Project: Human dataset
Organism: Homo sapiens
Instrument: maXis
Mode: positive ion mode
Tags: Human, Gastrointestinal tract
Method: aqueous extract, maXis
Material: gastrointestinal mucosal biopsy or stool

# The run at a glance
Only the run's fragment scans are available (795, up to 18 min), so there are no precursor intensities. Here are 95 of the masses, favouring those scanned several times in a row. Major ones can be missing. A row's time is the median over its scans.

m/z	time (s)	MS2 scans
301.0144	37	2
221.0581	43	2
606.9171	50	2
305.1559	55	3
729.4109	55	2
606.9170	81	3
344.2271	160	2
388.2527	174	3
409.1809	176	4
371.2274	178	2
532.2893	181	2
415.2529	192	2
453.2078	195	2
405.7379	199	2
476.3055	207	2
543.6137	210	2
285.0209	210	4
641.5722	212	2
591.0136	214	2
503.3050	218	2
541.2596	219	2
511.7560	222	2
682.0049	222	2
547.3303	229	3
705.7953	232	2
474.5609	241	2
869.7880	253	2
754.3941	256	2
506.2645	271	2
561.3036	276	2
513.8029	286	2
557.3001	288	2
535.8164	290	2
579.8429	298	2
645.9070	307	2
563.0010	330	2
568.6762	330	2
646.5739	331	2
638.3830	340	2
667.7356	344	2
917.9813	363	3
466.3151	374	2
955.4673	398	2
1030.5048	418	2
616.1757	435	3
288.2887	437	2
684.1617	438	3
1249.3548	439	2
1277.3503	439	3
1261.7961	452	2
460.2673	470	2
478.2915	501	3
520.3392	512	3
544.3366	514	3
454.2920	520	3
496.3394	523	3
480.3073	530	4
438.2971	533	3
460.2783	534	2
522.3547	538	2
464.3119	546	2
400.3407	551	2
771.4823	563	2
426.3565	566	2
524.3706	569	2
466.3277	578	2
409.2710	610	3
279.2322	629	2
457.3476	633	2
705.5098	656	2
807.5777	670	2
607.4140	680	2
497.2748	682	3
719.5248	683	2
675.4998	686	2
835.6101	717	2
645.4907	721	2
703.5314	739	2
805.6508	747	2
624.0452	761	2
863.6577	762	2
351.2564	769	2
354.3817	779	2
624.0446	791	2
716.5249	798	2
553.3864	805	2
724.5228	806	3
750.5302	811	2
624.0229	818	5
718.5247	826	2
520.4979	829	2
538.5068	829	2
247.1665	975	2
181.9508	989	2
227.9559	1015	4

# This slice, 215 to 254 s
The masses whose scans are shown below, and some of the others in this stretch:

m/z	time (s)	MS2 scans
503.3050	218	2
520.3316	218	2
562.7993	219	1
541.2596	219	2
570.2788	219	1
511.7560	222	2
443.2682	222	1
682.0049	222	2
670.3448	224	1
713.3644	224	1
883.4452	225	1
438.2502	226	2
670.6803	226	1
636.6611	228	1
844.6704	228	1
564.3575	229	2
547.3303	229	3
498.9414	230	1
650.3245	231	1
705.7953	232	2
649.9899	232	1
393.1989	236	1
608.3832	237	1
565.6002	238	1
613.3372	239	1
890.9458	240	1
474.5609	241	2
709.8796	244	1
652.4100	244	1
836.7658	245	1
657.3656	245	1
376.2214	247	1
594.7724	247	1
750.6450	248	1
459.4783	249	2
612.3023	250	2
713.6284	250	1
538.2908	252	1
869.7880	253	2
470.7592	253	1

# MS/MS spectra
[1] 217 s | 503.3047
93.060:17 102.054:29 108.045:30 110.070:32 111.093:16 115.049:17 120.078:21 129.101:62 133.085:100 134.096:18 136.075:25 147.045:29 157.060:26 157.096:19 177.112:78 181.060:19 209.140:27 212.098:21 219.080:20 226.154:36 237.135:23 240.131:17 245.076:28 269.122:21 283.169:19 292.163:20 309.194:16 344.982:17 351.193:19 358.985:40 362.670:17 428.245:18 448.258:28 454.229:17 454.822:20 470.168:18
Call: Small ions: 134.096 C9H12N+, 115.049 C4H7N2O2+, 102.054 C4H8NO2+.

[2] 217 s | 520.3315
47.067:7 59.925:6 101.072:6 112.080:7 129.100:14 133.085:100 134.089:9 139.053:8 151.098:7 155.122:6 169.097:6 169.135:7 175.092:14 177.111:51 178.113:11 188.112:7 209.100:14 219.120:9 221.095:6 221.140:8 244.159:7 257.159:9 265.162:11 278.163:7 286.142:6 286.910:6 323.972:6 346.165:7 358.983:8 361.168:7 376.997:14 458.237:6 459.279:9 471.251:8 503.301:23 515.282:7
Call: Likely undecaethylene glycol, OCCOCCOCCOCCOCCOCCOCCOCCOCCOCCOCCO (C22H46O12, [M+NH4]+). Estimated probability 0.85.
Chance of each structure for C22H46O12 [M+NH4]+:
  undecaethylene glycol, OCCOCCOCCOCCOCCOCCOCCOCCOCCOCCOCCO: 0.85
  none of these: 0.15
Fragment ions:
  503.301 C22H47O12+ (loss of NH3)
  459.279 C20H43O11+ (piece *OCCOCCOCCOCCOCCOCCOCCOCCOCCOCCO)
  361.168 C13H29O11+
  286.142 C17H20NO3+
  265.162 C12H25O6+ (piece *CCOCCOCCOCCOCCOCCO)
  221.095 C16H13O+
  209.100 C8H17O6+
  177.111 C8H17O4+ (piece *CCOCCOCCOCCO)
  139.053 C11H7+
  133.085 C6H13O3+ (piece *CCOCCOCCO)

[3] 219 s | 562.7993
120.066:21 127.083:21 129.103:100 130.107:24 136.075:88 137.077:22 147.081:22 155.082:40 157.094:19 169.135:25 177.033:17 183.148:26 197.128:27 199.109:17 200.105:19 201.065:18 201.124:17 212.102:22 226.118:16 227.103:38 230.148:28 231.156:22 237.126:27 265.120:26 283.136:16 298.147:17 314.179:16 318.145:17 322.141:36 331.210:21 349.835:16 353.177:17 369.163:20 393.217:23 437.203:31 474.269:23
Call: Small ions: 129.103 C6H13N2O+, 120.066 C4H10NO3+.

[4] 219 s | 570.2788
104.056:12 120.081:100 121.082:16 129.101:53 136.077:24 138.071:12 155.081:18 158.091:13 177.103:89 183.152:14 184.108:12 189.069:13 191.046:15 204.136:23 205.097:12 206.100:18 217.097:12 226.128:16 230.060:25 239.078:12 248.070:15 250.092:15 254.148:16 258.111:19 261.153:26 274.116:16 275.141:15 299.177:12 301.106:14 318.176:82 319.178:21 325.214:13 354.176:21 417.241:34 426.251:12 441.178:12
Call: Small ions: 120.081 C8H10N+.

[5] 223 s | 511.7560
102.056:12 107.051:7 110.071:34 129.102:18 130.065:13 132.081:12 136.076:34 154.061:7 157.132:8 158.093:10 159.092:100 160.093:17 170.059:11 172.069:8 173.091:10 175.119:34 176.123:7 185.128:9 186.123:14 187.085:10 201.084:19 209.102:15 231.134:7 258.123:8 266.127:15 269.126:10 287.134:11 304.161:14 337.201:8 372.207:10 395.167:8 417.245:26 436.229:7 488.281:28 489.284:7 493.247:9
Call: Small ions: 132.081 C9H10N+, 130.065 C9H8N+.

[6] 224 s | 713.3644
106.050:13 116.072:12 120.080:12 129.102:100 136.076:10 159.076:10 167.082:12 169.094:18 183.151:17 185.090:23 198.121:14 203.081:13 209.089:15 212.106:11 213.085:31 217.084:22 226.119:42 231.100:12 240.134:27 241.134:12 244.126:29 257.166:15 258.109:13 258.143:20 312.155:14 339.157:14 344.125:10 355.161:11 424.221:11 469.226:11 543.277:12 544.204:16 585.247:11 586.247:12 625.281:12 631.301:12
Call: Small ions: 120.080 C8H10N+, 106.050 C3H8NO3+.

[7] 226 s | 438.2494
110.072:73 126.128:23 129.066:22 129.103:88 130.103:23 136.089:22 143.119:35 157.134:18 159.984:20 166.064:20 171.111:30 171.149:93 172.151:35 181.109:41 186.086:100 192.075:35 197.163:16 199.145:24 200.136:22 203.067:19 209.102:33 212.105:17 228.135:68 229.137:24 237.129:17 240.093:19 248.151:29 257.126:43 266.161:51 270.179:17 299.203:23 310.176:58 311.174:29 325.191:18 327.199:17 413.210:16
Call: Small ions: 157.134 C8H17N2O+, 143.119 C7H15N2O+, 129.103 C6H13N2O+, 126.128 C8H16N+. Tentative formulas, best first: C24H32N5O3+ 0.14.

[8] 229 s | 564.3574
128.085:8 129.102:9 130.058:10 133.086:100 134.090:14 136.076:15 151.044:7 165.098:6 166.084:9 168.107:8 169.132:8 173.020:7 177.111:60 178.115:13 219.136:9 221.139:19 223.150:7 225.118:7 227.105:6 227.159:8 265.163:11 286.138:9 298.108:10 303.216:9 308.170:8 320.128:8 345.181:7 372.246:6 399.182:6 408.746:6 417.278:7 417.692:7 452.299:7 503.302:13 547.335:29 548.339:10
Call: Likely dodecaethylene glycol, OCCOCCOCCOCCOCCOCCOCCOCCOCCOCCOCCOCCO (C24H50O13, [M+NH4]+). Estimated probability 0.81.
Chance of each structure for C24H50O13 [M+NH4]+:
  dodecaethylene glycol, OCCOCCOCCOCCOCCOCCOCCOCCOCCOCCOCCOCCO: 0.81
  none of these: 0.19
Fragment ions:
  547.335 C24H51O13+ (loss of NH3)
  503.302 C22H47O12+ (piece *OCCOCCOCCOCCOCCOCCOCCOCCOCCOCCOCCO)
  308.170 C13H26NO7+
  303.216 C16H31O5+
  265.163 C12H25O6+ (piece *CCOCCOCCOCCOCCOCCO)
  227.105 C15H15O2+
  221.139 C10H21O5+ (piece *CCOCCOCCOCCOCCO)
  219.136 C14H19O2+
  177.111 C8H17O4+ (piece *CCOCCOCCOCCO)
  133.086 C6H13O3+ (piece *CCOCCOCCO)

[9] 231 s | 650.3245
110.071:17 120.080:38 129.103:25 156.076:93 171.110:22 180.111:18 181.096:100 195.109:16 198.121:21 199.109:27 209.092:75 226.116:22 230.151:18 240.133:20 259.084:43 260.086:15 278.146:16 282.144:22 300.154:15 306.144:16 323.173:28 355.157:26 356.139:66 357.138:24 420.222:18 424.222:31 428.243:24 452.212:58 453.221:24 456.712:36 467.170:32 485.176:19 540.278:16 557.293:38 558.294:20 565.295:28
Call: Unassigned.

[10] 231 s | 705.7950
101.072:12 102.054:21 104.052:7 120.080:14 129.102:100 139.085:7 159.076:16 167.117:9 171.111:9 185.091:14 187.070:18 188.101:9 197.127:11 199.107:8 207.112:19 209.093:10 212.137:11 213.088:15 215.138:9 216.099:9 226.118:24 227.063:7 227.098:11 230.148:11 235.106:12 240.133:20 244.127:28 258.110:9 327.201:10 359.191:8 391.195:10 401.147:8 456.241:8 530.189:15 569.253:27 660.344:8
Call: Small ions: 120.080 C8H10N+, 102.054 C4H8NO2+, 101.072 C4H9N2O+.

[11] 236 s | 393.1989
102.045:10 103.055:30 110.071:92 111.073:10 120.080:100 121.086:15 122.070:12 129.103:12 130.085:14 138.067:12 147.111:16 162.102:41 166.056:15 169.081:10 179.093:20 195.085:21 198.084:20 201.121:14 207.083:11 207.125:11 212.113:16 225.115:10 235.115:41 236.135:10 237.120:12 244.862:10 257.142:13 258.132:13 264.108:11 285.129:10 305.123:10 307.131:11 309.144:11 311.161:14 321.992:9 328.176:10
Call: Small ions: 147.111 C6H15N2O2+, 129.103 C6H13N2O+. Tentative formulas, best first: C19H26N6NaO2+ 0.33.

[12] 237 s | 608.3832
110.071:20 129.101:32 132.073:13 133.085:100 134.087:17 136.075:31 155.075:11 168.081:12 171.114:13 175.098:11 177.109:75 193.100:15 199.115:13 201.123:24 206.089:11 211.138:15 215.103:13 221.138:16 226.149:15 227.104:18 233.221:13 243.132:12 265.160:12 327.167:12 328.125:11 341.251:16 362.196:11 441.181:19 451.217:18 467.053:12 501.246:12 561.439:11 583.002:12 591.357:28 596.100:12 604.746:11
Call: Tentative composition C26H58NO14+. Some main peaks are unassigned, so the spectrum may be mixed.

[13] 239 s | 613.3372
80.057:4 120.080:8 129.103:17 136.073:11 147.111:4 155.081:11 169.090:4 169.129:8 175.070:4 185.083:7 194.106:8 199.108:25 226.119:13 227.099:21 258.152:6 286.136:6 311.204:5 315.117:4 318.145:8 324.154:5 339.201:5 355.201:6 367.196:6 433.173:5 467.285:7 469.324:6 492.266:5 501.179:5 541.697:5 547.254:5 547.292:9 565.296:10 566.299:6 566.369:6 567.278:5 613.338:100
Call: Small ions: 147.111 C6H15N2O2+, 120.080 C8H10N+.

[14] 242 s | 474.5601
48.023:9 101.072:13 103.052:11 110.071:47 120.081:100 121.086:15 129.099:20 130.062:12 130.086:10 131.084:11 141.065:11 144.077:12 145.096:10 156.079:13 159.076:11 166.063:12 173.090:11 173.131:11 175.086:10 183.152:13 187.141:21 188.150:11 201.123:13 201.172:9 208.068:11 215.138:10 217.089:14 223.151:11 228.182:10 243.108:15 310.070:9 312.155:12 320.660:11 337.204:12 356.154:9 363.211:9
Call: Small ions: 145.096 C6H13N2O2+, 120.081 C8H10N+, 101.072 C4H9N2O+.

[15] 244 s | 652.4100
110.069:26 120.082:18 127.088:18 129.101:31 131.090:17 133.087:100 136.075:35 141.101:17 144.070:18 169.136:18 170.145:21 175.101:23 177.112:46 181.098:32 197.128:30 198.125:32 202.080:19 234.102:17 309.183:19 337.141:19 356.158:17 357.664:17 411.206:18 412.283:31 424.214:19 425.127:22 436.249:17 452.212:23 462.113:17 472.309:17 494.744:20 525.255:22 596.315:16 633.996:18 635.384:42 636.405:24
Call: Ion formula C28H62NO15+; adduct and structure open. This scan alone may not settle the call.

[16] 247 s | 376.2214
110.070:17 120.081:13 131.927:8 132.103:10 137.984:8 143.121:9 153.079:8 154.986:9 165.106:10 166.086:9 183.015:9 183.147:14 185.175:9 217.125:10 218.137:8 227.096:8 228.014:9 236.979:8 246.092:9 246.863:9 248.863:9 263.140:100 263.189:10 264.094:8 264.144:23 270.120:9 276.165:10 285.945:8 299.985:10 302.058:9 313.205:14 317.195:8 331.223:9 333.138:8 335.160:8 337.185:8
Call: Small ions: 132.103 C6H14NO2+, 120.081 C8H10N+.

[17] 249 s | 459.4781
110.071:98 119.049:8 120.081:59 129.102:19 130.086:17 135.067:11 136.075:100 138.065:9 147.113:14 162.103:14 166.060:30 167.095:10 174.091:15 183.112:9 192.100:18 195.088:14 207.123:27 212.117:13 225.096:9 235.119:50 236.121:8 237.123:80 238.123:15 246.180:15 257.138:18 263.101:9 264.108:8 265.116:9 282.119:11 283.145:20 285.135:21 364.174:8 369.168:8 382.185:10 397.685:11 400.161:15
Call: Small ions: 120.081 C8H10N+.

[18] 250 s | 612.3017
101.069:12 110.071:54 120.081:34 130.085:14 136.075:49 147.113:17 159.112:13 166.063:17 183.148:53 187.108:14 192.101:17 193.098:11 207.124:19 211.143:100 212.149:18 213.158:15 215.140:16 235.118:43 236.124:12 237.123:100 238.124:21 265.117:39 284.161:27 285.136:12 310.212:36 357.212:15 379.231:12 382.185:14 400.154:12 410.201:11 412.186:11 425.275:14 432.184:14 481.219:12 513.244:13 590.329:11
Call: Small ions: 120.081 C8H10N+, 101.069 C4H9N2O+.

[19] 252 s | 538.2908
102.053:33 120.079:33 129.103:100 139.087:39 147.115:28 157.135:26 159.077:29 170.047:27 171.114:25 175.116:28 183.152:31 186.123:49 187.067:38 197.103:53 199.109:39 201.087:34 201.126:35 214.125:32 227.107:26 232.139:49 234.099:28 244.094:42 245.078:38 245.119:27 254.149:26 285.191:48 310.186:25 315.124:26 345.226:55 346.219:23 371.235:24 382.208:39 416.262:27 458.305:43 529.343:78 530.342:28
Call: Small ions: 139.087 C7H11N2O+, 129.103 C6H13N2O+, 102.053 C4H8NO2+.

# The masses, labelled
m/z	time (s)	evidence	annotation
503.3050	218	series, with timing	probably [M+H]+ of the molecule that gives 520.3316 (likely undecaethylene glycol), usually a lab contaminant
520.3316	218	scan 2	likely undecaethylene glycol, C22H46O12 [M+NH4]+, usually a lab contaminant
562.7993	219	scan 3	unassigned
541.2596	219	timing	probably [M+K]+ of the molecule that gives 520.3316 (likely undecaethylene glycol), usually a lab contaminant
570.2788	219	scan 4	unassigned
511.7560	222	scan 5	unassigned
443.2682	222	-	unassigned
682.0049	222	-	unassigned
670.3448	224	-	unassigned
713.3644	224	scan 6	unassigned
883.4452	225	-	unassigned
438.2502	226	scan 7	unassigned
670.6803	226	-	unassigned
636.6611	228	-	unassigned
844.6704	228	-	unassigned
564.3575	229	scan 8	likely dodecaethylene glycol, C24H50O13 [M+NH4]+, usually a lab contaminant
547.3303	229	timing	probably [M+H]+ of the molecule that gives 564.3575 (likely dodecaethylene glycol), usually a lab contaminant
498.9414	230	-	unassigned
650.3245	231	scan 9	unassigned
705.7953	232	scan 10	unassigned
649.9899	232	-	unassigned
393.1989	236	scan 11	unassigned
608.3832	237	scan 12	tentatively C26H58NO14+ (the spectrum may be mixed), in a PEG-type series, so probably a contaminant
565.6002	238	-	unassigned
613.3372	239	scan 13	unassigned
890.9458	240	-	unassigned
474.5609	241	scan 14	unassigned
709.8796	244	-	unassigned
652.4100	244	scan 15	probably C28H62NO15+, in a PEG-type series, so probably a contaminant
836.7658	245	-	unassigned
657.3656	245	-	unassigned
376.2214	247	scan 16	unassigned
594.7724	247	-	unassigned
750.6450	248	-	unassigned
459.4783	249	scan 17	unassigned
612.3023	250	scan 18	unassigned
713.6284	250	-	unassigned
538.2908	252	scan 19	unassigned
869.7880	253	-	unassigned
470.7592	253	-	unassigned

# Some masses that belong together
- At 218 s, 3 masses probably come from one molecule, likely undecaethylene glycol (C22H46O12), usually a lab contaminant: 520.3316 [M+NH4]+, 503.3050 [M+H]+ and 541.2596 [M+K]+.
- At 229 s, 2 masses probably come from one molecule, likely dodecaethylene glycol (C24H50O13), usually a lab contaminant: 564.3575 [M+NH4]+ and 547.3303 [M+H]+.